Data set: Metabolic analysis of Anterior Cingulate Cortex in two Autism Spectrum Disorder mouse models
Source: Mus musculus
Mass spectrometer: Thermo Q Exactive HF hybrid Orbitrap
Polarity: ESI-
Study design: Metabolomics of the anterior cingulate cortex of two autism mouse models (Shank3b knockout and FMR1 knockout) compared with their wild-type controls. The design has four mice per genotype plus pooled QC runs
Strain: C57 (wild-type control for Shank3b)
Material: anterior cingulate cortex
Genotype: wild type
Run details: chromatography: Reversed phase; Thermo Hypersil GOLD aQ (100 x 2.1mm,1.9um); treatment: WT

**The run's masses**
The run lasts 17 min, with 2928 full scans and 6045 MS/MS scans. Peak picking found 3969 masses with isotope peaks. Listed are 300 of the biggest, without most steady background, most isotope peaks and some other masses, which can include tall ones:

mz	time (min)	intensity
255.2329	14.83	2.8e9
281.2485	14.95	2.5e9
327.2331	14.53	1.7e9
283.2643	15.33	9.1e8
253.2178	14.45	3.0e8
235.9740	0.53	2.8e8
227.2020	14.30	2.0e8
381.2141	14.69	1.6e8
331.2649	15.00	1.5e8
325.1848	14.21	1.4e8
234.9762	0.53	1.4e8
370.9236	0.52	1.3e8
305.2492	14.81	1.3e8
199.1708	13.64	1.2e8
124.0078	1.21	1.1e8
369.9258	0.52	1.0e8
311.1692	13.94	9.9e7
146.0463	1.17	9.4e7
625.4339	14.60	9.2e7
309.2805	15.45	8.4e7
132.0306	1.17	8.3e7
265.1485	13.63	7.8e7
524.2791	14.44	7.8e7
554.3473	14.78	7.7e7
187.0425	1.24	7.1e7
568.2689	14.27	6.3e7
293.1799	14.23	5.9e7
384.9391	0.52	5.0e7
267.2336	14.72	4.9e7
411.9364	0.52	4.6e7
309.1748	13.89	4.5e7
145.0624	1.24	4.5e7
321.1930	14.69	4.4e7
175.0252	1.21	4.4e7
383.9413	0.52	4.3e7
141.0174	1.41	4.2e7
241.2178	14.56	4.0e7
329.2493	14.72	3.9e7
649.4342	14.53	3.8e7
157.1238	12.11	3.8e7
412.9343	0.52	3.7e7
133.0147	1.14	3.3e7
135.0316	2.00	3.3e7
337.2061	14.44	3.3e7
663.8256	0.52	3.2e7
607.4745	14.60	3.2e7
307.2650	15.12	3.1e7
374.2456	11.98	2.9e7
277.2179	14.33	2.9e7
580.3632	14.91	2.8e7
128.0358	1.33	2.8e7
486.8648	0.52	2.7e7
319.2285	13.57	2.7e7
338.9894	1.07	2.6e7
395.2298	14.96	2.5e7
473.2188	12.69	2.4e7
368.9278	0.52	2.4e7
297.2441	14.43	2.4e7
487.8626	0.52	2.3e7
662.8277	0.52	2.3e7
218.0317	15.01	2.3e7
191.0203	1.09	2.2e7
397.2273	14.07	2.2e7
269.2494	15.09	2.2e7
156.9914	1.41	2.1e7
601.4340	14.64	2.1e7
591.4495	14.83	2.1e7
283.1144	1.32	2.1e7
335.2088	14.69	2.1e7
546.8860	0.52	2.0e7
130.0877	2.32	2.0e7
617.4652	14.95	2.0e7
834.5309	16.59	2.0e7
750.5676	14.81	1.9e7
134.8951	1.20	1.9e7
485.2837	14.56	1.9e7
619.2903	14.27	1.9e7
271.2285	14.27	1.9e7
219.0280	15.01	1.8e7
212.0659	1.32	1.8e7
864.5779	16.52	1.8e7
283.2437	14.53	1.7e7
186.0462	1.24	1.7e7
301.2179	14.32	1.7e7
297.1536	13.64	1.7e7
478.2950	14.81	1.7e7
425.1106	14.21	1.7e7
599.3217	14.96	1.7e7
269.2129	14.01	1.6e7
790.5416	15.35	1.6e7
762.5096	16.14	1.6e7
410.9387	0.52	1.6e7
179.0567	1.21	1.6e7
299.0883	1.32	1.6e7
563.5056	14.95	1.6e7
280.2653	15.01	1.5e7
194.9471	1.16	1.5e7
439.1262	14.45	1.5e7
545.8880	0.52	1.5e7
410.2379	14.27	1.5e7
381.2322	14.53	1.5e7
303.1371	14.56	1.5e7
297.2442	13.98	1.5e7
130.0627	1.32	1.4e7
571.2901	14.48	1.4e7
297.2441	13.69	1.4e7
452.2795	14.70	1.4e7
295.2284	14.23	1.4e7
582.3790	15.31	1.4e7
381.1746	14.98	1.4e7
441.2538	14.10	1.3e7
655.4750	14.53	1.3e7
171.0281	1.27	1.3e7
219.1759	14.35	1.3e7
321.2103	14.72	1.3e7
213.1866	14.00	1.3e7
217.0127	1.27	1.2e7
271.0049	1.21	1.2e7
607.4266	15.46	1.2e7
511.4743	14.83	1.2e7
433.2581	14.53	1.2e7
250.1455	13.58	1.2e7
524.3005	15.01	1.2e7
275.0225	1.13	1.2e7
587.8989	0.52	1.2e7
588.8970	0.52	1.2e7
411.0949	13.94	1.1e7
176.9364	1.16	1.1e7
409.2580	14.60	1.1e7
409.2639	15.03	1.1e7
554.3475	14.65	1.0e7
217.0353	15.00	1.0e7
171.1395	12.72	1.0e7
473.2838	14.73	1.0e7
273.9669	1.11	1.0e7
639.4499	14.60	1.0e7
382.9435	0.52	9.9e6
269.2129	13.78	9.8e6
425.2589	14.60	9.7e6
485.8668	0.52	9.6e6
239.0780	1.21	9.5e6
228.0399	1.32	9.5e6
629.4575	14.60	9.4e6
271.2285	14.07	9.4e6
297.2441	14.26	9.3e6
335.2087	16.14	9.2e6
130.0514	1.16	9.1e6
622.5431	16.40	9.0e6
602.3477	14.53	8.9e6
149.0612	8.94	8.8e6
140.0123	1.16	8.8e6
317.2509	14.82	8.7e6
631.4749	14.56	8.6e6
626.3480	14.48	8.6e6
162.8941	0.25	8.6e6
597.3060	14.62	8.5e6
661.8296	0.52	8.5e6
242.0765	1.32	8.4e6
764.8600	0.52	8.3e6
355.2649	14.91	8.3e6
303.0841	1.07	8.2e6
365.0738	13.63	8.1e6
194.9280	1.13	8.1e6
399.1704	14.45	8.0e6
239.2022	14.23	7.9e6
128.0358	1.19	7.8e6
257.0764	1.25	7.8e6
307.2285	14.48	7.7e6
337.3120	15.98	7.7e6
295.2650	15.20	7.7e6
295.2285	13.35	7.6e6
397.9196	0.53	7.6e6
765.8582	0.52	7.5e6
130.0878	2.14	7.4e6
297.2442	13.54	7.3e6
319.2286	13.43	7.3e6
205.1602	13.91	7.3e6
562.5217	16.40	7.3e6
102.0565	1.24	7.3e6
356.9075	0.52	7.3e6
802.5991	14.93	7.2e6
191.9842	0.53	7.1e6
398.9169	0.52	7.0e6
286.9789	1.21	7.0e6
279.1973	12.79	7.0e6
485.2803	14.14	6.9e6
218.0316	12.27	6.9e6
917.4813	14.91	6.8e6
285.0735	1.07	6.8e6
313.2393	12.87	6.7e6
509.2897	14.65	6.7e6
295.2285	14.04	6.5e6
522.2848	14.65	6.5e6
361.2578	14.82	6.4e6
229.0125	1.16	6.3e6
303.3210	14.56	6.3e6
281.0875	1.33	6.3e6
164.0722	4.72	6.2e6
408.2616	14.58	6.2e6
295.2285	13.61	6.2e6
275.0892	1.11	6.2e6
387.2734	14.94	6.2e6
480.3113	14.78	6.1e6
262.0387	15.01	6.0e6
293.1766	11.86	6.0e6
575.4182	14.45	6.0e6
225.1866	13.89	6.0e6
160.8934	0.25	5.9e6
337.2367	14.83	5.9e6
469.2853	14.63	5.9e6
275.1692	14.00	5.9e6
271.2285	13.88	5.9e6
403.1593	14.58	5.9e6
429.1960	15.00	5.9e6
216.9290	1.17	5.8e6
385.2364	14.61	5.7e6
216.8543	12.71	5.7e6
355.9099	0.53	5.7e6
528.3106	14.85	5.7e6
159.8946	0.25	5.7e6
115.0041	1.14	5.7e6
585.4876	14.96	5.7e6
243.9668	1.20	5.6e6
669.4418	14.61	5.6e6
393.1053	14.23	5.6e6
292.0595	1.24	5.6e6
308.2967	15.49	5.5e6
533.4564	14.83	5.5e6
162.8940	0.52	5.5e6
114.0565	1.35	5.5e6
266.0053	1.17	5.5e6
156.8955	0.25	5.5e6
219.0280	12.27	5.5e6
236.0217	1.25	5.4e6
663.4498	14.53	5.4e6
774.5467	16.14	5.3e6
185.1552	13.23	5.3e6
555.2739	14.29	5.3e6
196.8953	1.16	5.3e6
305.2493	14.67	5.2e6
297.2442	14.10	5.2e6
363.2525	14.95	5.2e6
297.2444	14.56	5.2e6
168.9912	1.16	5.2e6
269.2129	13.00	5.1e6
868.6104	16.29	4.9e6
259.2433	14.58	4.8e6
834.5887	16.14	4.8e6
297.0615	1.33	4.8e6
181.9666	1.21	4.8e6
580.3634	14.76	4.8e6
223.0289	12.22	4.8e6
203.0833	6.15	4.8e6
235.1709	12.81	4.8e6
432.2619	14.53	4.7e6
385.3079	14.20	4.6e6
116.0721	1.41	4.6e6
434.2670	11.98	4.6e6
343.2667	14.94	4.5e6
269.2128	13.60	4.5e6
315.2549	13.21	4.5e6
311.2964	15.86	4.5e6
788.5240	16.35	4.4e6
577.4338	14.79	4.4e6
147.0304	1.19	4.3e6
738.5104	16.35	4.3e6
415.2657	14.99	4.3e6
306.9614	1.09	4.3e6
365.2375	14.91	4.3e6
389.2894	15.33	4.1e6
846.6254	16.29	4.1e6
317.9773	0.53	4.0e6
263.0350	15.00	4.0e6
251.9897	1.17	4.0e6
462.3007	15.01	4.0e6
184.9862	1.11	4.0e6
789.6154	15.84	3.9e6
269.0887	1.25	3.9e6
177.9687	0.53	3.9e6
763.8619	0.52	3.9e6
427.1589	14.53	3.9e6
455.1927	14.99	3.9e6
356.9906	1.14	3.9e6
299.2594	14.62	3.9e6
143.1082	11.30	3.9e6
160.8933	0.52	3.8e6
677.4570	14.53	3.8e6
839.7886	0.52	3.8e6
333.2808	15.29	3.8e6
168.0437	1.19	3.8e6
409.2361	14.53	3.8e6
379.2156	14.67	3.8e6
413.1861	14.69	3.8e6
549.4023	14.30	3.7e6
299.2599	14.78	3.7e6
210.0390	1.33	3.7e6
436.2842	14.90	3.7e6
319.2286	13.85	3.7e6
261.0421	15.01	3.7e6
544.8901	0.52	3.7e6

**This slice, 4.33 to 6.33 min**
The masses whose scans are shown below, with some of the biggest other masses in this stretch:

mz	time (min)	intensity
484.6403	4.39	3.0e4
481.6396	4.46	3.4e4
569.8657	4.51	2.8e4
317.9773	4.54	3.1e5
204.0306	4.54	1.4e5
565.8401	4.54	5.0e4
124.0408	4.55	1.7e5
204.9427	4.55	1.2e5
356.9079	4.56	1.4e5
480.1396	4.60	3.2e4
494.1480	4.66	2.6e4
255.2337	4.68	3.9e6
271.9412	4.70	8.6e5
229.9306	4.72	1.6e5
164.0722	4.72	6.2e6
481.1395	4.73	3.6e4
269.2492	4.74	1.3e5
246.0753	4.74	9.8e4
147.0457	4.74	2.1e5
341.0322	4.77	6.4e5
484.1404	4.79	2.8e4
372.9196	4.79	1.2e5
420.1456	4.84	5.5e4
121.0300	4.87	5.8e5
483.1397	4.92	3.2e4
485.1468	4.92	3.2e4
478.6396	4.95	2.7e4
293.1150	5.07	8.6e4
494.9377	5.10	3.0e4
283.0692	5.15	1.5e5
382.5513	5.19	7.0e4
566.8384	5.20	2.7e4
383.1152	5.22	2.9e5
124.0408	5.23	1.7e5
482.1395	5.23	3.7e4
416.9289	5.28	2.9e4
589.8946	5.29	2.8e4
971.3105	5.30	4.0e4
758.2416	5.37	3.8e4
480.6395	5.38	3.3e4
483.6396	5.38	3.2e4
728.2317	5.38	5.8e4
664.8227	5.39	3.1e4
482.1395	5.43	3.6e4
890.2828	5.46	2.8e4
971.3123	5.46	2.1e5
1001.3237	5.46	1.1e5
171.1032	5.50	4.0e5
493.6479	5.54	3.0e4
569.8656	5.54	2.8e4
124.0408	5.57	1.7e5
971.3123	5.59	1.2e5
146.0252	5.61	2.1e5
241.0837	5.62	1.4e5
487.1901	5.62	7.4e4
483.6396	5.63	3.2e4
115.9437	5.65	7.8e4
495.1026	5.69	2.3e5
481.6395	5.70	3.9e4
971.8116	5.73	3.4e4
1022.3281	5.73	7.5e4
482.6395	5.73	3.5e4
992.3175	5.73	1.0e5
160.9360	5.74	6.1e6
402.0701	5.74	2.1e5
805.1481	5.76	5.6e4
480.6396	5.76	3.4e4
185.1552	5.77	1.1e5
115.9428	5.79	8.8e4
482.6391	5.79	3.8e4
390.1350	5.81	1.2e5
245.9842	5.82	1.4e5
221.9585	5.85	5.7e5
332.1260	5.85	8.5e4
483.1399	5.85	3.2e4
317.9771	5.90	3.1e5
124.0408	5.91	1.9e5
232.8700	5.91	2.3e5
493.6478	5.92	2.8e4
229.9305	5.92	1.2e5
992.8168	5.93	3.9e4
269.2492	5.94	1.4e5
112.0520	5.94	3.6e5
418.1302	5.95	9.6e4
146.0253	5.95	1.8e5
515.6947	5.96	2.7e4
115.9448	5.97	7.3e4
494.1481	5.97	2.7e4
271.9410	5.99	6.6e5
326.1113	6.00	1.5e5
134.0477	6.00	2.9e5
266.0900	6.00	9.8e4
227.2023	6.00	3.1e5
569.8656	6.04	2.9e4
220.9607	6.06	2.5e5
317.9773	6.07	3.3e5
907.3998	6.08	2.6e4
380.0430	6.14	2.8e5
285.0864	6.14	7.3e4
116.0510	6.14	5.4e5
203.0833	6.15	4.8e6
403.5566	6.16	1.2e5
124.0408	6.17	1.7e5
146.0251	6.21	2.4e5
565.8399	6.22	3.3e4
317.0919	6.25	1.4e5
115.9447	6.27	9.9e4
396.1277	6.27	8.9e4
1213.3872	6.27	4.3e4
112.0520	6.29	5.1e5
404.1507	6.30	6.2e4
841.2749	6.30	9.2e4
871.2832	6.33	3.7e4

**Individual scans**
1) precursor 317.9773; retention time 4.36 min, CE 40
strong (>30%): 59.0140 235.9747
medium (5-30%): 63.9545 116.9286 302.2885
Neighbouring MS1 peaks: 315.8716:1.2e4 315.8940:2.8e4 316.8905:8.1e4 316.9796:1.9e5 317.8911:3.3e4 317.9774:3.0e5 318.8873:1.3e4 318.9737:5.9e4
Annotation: Reads as salt cluster ion (C6H11NO8PNaK-).

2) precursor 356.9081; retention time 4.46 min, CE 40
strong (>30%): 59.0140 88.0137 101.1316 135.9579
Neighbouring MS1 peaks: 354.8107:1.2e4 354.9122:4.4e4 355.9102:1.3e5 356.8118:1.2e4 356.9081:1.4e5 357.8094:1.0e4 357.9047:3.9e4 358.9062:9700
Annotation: Reads as inorganic or metal-containing ion. This scan alone may not settle the call.

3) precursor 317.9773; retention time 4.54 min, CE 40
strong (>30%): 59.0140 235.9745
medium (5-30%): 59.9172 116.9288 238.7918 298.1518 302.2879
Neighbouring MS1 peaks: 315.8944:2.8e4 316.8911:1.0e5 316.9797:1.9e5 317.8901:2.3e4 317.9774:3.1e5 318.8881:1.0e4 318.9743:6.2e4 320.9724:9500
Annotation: Reads as salt cluster ion (C6H11NO8PNaK-).

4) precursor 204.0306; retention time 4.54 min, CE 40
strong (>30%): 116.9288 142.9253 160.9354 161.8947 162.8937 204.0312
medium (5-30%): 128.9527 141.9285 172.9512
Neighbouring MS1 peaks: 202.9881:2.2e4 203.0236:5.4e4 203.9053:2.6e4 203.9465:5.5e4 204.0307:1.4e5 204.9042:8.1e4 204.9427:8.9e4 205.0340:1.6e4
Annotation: Reads as inorganic or metal-containing ion.

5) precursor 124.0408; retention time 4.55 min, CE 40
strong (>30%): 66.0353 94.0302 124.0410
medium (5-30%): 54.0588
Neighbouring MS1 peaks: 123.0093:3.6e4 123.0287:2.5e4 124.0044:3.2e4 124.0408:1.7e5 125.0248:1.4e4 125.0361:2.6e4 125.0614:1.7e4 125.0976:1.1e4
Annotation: Likely formula C6H7NO2 ([M-H]-, ion C6H6NO2-).
Annotated peaks:
66.0353 C4H4N- (C2H2O2 lost)
94.0302 C5H4NO- (CH2O lost)
124.0410 C6H6NO2- (precursor)
Ranked candidates for C6H7NO2 [M-H]-:
5-(hydroxymethyl)-1H-pyrrole-2-carbaldehyde, O=Cc1ccc(CO)[nH]1 (0.10)
2-hydroxy-1-(1H-pyrrol-2-yl)ethanone, O=C(CO)c1ccc[nH]1 (in silico) (0.06)
6-(hydroxymethyl)pyridin-3-ol, OCc1ccc(O)cn1 (0.04)
other (0.80)

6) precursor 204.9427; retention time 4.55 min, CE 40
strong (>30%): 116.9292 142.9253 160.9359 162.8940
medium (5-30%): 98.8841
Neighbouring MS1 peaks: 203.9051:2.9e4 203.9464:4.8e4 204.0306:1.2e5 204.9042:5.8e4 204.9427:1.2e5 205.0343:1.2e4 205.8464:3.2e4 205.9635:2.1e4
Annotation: Reads as inorganic or metal-containing ion.

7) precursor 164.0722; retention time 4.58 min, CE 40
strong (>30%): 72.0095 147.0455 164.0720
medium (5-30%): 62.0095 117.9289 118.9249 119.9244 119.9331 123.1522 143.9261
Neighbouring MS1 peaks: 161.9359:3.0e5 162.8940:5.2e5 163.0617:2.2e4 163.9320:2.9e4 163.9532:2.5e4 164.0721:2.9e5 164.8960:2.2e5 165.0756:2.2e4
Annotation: Mass differences fit NH3 to 147.0455. Candidate ion formulas, none certain: C9H10NO2-, score 0.97. If right, neutral C9H11NO2, [M-H]-. If C9H10NO2-: peaks explained: 147.0455 C9H7O2-, 72.0095 C2H2NO2-.

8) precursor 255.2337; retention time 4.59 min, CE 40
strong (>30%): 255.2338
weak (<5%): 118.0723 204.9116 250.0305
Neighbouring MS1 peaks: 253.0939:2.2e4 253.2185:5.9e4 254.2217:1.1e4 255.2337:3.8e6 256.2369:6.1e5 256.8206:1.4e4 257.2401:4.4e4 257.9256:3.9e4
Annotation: Composition C16H31O2-; not identified further.

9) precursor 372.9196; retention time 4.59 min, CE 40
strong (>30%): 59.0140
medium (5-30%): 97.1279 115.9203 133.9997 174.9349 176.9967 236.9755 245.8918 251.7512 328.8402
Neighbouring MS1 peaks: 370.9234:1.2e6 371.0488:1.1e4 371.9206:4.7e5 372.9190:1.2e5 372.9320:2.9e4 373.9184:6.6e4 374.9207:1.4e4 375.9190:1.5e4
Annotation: Not annotated.

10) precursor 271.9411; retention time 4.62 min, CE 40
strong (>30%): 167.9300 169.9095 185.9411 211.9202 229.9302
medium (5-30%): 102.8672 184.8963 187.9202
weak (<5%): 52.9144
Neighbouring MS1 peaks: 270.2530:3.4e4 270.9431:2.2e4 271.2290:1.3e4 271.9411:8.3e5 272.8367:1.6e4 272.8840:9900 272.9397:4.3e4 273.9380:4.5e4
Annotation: Reads as inorganic or metal-containing ion.

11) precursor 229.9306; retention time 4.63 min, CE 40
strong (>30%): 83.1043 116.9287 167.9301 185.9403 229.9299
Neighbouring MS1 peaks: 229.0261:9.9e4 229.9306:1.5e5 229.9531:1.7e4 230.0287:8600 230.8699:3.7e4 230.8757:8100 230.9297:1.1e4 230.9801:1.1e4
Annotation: Reads as inorganic or metal-containing ion.

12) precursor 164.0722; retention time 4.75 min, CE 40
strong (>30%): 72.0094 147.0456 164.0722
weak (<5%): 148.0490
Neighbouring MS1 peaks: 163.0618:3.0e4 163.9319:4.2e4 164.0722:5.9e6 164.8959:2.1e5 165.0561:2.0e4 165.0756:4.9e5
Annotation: Best structure, with high confidence: Phenylalanine, NC(Cc1ccccc1)C(=O)O (C9H11NO2, [M-H]-).
Annotated peaks:
72.0094 C2H2NO2- (C7H8 lost)
147.0456 C9H7O2- (NH3 lost)
164.0722 C9H10NO2- (precursor)
Ranked candidates for C9H11NO2 [M-H]-:
Phenylalanine, NC(Cc1ccccc1)C(=O)O (0.97)
other (0.03)

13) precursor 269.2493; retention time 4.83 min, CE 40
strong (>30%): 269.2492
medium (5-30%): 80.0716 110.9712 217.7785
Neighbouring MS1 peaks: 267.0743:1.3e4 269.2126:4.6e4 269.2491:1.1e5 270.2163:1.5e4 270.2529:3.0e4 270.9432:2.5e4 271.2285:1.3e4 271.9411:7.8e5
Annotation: Composition C17H33O2-; not identified further.

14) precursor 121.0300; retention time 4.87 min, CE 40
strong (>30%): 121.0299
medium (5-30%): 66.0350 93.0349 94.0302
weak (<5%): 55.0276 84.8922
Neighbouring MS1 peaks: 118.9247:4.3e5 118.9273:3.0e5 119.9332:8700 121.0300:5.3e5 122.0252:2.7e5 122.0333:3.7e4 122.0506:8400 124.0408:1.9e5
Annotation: Likely formula C7H6O2 ([M-H]-, ion C7H5O2-).

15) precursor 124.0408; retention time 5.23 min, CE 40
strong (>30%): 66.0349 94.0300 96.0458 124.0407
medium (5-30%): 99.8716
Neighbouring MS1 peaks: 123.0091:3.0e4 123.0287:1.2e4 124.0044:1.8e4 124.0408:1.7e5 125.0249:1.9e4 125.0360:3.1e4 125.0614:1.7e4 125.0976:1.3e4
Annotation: Likely formula C6H7NO2 ([M-H]-, ion C6H6NO2-).
Annotated peaks:
66.0349 C4H4N- (C2H2O2 lost)
94.0300 C5H4NO- (CH2O lost)
96.0458 C5H6NO- (CO lost)
124.0407 C6H6NO2- (precursor)
Ranked candidates for C6H7NO2 [M-H]-:
5-(hydroxymethyl)-1H-pyrrole-2-carbaldehyde, O=Cc1ccc(CO)[nH]1 (0.24)
4-(hydroxymethyl)-1H-pyrrole-2-carbaldehyde, O=Cc1cc(CO)c[nH]1 (0.13)
3-(hydroxymethyl)-1H-pyrrole-2-carbaldehyde, O=Cc1[nH]ccc1CO (0.09)
other (0.54)

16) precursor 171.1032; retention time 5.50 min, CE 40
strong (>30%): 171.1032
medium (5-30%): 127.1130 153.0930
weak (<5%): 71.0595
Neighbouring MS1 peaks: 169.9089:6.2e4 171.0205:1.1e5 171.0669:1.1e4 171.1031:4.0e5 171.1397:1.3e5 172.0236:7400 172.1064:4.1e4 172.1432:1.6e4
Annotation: Composition C9H15O3-; not identified further.
Annotated peaks:
127.1130 C8H15O- (CO2 lost)
153.0930 C9H13O2- (H2O lost)
171.1032 C9H15O3- (precursor)

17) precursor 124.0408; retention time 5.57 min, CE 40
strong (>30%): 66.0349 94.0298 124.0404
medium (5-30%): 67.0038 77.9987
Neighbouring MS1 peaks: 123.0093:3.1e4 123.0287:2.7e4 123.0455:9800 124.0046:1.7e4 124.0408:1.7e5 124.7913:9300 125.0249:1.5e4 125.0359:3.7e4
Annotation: Likely formula C6H7NO2 ([M-H]-, ion C6H6NO2-).
Annotated peaks:
66.0349 C4H4N- (C2H2O2 lost)
77.9987 C4NO- (C2H6O lost)
94.0298 C5H4NO- (CH2O lost)
124.0404 C6H6NO2- (precursor)
Ranked candidates for C6H7NO2 [M-H]-:
5-(hydroxymethyl)-1H-pyrrole-2-carbaldehyde, O=Cc1ccc(CO)[nH]1 (0.12)
3-Hydroxypyridine-2-methanol, OCc1ncccc1O (0.04)
other (0.84)

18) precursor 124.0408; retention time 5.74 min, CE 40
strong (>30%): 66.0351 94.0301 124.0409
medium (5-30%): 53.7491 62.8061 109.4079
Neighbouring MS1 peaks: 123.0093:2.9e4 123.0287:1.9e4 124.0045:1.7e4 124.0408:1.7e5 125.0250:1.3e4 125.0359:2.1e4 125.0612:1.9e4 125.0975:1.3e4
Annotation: Likely formula C6H7NO2 ([M-H]-, ion C6H6NO2-).
Annotated peaks:
66.0351 C4H4N- (C2H2O2 lost)
94.0301 C5H4NO- (CH2O lost)
124.0409 C6H6NO2- (precursor)
Ranked candidates for C6H7NO2 [M-H]-:
5-(hydroxymethyl)-1H-pyrrole-2-carbaldehyde, O=Cc1ccc(CO)[nH]1 (0.33)
4-(hydroxymethyl)-1H-pyrrole-2-carbaldehyde, O=Cc1cc(CO)c[nH]1 (0.11)
3-(hydroxymethyl)-1H-pyrrole-2-carbaldehyde, O=Cc1[nH]ccc1CO (0.03)
other (0.53)

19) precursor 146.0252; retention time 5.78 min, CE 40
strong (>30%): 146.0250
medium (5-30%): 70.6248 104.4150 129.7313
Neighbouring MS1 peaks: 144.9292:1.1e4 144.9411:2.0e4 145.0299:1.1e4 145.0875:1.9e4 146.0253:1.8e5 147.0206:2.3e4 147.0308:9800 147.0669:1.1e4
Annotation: Tentative composition C8H4NO2-. This scan alone may not settle the call.

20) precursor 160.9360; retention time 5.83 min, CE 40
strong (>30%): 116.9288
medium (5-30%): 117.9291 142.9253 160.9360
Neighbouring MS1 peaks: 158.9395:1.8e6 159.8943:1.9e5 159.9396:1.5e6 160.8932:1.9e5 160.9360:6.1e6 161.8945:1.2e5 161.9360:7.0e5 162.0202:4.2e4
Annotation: Reads as inorganic or metal-containing ion.

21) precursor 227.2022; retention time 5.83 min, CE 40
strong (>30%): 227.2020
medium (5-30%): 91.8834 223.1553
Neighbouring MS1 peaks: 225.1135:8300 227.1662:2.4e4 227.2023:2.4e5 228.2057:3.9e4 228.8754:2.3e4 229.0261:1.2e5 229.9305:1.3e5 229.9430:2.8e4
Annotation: Tentative composition C14H27O2-. This scan alone may not settle the call.

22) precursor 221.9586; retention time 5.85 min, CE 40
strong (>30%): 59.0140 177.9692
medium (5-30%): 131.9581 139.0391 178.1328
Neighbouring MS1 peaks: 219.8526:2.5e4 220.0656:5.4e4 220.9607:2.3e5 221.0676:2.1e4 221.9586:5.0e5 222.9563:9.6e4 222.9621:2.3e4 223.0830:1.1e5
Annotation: Mass differences fit CO2 to 177.9692.

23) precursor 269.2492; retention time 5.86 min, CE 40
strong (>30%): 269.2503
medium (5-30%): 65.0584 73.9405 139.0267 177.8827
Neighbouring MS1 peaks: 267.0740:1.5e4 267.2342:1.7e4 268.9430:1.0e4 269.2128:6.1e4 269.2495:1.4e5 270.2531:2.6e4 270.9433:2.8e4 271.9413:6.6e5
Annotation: Composition C17H33O2-; not identified further.

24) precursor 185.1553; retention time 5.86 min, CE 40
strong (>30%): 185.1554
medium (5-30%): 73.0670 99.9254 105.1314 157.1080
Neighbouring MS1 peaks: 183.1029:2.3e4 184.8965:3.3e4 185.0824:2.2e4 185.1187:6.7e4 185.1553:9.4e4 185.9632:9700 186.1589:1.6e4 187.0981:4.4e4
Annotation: Likely formula C11H22O2 ([M-H]-, ion C11H21O2-). The spectrum may be mixed.

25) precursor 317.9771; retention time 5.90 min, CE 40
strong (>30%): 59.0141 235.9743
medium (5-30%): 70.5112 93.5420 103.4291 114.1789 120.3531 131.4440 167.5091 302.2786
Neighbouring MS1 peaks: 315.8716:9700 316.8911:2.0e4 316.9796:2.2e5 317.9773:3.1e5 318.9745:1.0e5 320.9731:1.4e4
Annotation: Reads as salt cluster ion (C6H11NO8PNaK-).

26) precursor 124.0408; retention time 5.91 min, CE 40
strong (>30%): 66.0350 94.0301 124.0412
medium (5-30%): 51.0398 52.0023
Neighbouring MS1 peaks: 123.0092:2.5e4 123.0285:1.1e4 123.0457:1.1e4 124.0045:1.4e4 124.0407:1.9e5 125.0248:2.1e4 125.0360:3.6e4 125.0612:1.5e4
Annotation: Likely formula C6H7NO2 ([M-H]-, ion C6H6NO2-).
Annotated peaks:
66.0350 C4H4N- (C2H2O2 lost)
94.0301 C5H4NO- (CH2O lost)
124.0412 C6H6NO2- (precursor)
Ranked candidates for C6H7NO2 [M-H]-:
5-(hydroxymethyl)-1H-pyrrole-2-carbaldehyde, O=Cc1ccc(CO)[nH]1 (0.06)
4-(hydroxymethyl)-1H-pyrrole-2-carbaldehyde, O=Cc1cc(CO)c[nH]1 (0.05)
other (0.89)

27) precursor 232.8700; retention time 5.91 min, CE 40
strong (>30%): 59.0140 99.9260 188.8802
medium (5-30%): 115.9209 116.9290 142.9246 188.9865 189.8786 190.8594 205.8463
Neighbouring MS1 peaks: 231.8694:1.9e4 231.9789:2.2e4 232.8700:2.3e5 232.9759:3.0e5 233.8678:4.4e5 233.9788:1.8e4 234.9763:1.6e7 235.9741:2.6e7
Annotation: Reads as inorganic or metal-containing ion. The spectrum may be mixed.

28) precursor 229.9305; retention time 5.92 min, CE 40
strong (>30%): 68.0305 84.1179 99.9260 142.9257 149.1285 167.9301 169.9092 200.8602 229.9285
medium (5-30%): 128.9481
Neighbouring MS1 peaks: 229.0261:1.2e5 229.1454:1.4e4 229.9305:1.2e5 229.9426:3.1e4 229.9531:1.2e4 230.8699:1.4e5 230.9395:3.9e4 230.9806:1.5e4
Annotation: Reads as inorganic or metal-containing ion.

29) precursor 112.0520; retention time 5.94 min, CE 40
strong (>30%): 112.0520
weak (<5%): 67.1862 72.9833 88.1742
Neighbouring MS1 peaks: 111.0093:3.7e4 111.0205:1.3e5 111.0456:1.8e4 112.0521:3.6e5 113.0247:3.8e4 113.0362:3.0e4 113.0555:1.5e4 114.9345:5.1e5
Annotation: Tentative composition C4H6N3O-. This scan alone may not settle the call.

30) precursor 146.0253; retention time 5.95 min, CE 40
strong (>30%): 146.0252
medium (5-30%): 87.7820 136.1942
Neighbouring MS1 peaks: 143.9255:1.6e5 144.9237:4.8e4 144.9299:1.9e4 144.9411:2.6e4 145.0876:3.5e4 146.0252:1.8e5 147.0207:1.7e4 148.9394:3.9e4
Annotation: Tentative composition C8H4NO2-. This scan alone may not settle the call.

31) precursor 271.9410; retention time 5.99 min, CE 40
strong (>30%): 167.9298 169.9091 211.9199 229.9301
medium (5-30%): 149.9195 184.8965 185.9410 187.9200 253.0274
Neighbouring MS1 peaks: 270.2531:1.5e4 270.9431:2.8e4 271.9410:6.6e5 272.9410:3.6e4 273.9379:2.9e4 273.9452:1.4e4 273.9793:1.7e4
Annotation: Reads as inorganic or metal-containing ion.

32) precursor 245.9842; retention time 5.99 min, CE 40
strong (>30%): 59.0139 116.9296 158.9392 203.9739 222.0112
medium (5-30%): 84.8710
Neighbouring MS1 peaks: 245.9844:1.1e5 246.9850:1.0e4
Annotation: Reads as inorganic or metal-containing ion.

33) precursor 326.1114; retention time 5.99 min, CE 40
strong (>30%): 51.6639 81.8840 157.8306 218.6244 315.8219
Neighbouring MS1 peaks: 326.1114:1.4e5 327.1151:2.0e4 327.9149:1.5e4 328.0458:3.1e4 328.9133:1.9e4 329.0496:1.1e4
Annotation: Tentative composition C12H16N5O6-. Another ion of the same compound would help confirm this. Some main peaks are unassigned, so the spectrum may be mixed.

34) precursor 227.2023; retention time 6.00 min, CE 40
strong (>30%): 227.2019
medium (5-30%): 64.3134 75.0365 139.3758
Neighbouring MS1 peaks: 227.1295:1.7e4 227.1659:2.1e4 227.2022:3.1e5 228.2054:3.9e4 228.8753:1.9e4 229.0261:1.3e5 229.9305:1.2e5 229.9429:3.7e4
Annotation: Tentative composition C14H27O2-. This scan alone may not settle the call.

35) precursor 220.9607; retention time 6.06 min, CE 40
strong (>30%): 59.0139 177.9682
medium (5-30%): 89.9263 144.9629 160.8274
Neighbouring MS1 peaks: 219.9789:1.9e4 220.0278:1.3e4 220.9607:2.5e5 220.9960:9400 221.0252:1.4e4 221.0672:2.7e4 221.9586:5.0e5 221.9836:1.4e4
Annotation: Reads as inorganic or metal-containing ion. This scan alone may not settle the call.

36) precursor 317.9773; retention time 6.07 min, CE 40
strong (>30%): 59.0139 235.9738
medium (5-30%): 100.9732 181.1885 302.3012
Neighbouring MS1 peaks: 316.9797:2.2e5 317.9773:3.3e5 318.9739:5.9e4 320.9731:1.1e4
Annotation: Reads as salt cluster ion (C6H11NO8PNaK-). This scan alone may not settle the call.

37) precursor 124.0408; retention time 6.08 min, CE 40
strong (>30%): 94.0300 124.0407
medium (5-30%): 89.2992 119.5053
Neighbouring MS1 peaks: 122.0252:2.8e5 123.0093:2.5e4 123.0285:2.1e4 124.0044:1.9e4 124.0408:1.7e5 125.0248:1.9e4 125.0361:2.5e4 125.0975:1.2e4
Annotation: Likely formula C6H7NO2 ([M-H]-, ion C6H6NO2-). This scan alone may not settle the call.
Annotated peaks:
94.0300 C5H4NO- (CH2O lost)
124.0407 C6H6NO2- (precursor)
Ranked candidates for C6H7NO2 [M-H]-:
5-(hydroxymethyl)-1H-pyrrole-2-carbaldehyde, O=Cc1ccc(CO)[nH]1 (0.11)
3-Hydroxypyridine-2-methanol, OCc1ncccc1O (0.03)
other (0.86)

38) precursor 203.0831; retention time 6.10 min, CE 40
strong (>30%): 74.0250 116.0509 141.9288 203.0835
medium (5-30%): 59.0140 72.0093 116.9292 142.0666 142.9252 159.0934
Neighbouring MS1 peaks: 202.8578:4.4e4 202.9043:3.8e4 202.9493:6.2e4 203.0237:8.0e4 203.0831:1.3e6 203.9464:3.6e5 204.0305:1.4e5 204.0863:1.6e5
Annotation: [M-H]- of C11H12N2O2, probably Tryptophan, NC(Cc1c[nH]c2ccccc12)C(=O)O.
Annotated peaks:
59.0140 C2H3O2- acetate or sugar cross-ring ion
72.0093 C2H2NO2-
74.0250 C2H4NO2- glycinate
116.0509 C8H6N- from *c1c[nH]c2ccccc12
142.0666 C10H8N- (CH3NO2 lost)
159.0934 C10H11N2- (CO2 lost)
203.0835 C11H11N2O2- (precursor)
Ranked candidates for C11H12N2O2 [M-H]-:
Tryptophan, NC(Cc1c[nH]c2ccccc12)C(=O)O (0.83)
3-amino-3-(1H-indol-3-yl)propanoic acid, NC(CC(=O)O)c1c[nH]c2ccccc12 (0.03)
other (0.14)

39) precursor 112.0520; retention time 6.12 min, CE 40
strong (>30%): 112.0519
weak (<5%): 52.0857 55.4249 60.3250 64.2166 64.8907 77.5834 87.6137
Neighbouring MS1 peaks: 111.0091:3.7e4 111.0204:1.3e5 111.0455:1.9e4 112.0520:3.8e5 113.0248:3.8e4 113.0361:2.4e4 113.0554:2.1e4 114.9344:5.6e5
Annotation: Tentative composition C4H6N3O-. This scan alone may not settle the call.

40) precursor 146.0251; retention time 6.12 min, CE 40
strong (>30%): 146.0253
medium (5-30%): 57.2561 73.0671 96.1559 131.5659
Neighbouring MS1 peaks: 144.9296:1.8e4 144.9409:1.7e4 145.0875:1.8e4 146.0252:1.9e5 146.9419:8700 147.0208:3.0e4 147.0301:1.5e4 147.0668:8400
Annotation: Tentative composition C8H4NO2-. This scan alone may not settle the call.

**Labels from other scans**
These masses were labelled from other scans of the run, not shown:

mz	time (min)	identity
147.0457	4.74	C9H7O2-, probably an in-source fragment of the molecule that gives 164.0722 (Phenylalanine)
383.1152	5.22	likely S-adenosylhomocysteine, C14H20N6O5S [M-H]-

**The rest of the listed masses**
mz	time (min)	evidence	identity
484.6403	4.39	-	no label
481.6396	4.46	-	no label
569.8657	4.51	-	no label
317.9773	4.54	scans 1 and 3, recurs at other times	probably a salt cluster ion (perhaps background, or a peak's tail)
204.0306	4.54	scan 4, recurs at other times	probably an inorganic or metal-containing ion (perhaps background, or a peak's tail)
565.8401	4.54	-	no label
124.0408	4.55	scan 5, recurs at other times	probably C6H7NO2 [M-H]- (perhaps background, or a peak's tail)
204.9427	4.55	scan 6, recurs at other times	probably an inorganic or metal-containing ion (perhaps background, or a peak's tail)
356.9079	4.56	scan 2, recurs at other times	probably an inorganic or metal-containing ion (perhaps background, or a peak's tail)
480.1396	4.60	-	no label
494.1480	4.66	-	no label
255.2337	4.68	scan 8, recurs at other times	probably C16H31O2- (perhaps background, or a peak's tail)
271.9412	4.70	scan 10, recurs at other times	probably an inorganic or metal-containing ion (perhaps background, or a peak's tail)
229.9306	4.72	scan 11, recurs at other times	probably an inorganic or metal-containing ion (perhaps background, or a peak's tail)
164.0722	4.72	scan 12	Phenylalanine, C9H11NO2 [M-H]-
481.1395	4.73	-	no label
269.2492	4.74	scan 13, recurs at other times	probably C17H33O2- (perhaps background, or a peak's tail)
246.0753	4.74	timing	probably [M-H+CH3COONa]- of the molecule that gives 164.0722 (Phenylalanine)
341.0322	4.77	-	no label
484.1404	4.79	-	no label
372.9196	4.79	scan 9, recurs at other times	no label (perhaps background, or a peak's tail)
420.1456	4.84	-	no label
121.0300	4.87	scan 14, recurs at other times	probably C7H6O2 [M-H]- (perhaps background, or a peak's tail)
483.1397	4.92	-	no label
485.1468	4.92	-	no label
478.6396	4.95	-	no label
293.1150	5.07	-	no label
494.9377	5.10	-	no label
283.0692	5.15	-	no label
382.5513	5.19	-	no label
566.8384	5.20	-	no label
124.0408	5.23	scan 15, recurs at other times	probably C6H7NO2 [M-H]- (perhaps background, or a peak's tail)
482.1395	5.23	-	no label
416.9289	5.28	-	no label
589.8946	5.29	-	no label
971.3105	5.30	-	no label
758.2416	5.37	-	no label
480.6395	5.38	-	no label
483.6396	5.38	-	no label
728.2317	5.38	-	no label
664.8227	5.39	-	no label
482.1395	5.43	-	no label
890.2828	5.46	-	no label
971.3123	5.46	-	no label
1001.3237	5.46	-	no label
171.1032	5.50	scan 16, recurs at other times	C9H15O3- (perhaps background, or a peak's tail)
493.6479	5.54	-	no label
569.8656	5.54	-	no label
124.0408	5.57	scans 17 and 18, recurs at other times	probably C6H7NO2 [M-H]- (perhaps background, or a peak's tail)
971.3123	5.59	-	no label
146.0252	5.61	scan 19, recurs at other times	tentatively C8H4NO2- (perhaps background, or a peak's tail)
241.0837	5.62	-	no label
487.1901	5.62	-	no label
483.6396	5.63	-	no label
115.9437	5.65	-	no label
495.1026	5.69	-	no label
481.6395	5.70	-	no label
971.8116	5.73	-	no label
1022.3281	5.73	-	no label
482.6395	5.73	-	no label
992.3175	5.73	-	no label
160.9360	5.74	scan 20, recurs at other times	probably an inorganic or metal-containing ion (perhaps background, or a peak's tail)
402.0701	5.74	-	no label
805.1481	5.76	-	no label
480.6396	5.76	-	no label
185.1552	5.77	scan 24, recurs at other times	probably C11H22O2 [M-H]- (the spectrum may be mixed) (perhaps background, or a peak's tail)
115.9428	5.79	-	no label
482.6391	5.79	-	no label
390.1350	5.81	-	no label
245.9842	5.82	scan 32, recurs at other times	probably an inorganic or metal-containing ion (perhaps background, or a peak's tail)
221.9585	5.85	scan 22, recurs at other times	no label (perhaps background, or a peak's tail)
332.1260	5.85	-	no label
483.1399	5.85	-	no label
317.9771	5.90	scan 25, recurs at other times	probably a salt cluster ion (perhaps background, or a peak's tail)
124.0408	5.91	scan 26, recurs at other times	probably C6H7NO2 [M-H]- (perhaps background, or a peak's tail)
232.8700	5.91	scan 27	probably an inorganic or metal-containing ion
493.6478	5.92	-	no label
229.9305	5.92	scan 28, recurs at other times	probably an inorganic or metal-containing ion (perhaps background, or a peak's tail)
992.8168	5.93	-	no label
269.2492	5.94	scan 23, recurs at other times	probably C17H33O2- (perhaps background, or a peak's tail)
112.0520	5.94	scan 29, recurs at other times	tentatively C4H6N3O- (perhaps background, or a peak's tail)
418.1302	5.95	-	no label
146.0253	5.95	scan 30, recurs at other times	tentatively C8H4NO2- (perhaps background, or a peak's tail)
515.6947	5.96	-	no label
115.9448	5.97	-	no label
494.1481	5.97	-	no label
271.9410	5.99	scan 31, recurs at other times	probably an inorganic or metal-containing ion (perhaps background, or a peak's tail)
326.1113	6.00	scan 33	tentatively C12H16N5O6- (the spectrum may be mixed)
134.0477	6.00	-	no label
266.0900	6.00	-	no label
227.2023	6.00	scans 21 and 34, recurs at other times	tentatively C14H27O2- (perhaps background, or a peak's tail)
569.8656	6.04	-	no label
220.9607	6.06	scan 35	probably an inorganic or metal-containing ion
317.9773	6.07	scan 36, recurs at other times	probably a salt cluster ion (perhaps background, or a peak's tail)
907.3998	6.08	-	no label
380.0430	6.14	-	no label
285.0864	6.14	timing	probably [M-H+CH3COONa]- of the molecule that gives 203.0833 (likely Tryptophan)
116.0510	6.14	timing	probably an in-source fragment of the molecule that gives 203.0833 (likely Tryptophan)
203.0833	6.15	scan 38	likely Tryptophan, C11H12N2O2 [M-H]-
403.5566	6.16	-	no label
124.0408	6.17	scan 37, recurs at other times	probably C6H7NO2 [M-H]- (perhaps background, or a peak's tail)
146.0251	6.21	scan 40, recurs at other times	tentatively C8H4NO2- (perhaps background, or a peak's tail)
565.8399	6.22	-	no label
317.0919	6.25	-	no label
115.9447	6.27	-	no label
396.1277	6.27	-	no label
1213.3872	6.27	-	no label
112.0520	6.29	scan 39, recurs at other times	tentatively C4H6N3O- (perhaps background, or a peak's tail)
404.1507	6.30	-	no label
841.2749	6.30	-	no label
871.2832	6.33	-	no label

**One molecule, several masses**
- At 4.72 min, 3 masses probably come from one molecule, Phenylalanine (C9H11NO2): 164.0722 [M-H]-, 246.0753 [M-H+CH3COONa]- and 147.0457 fragment.
- At 6.15 min, 3 masses probably come from one molecule, likely Tryptophan (C11H12N2O2): 203.0833 [M-H]-, 285.0864 [M-H+CH3COONa]- and 116.0510 fragment.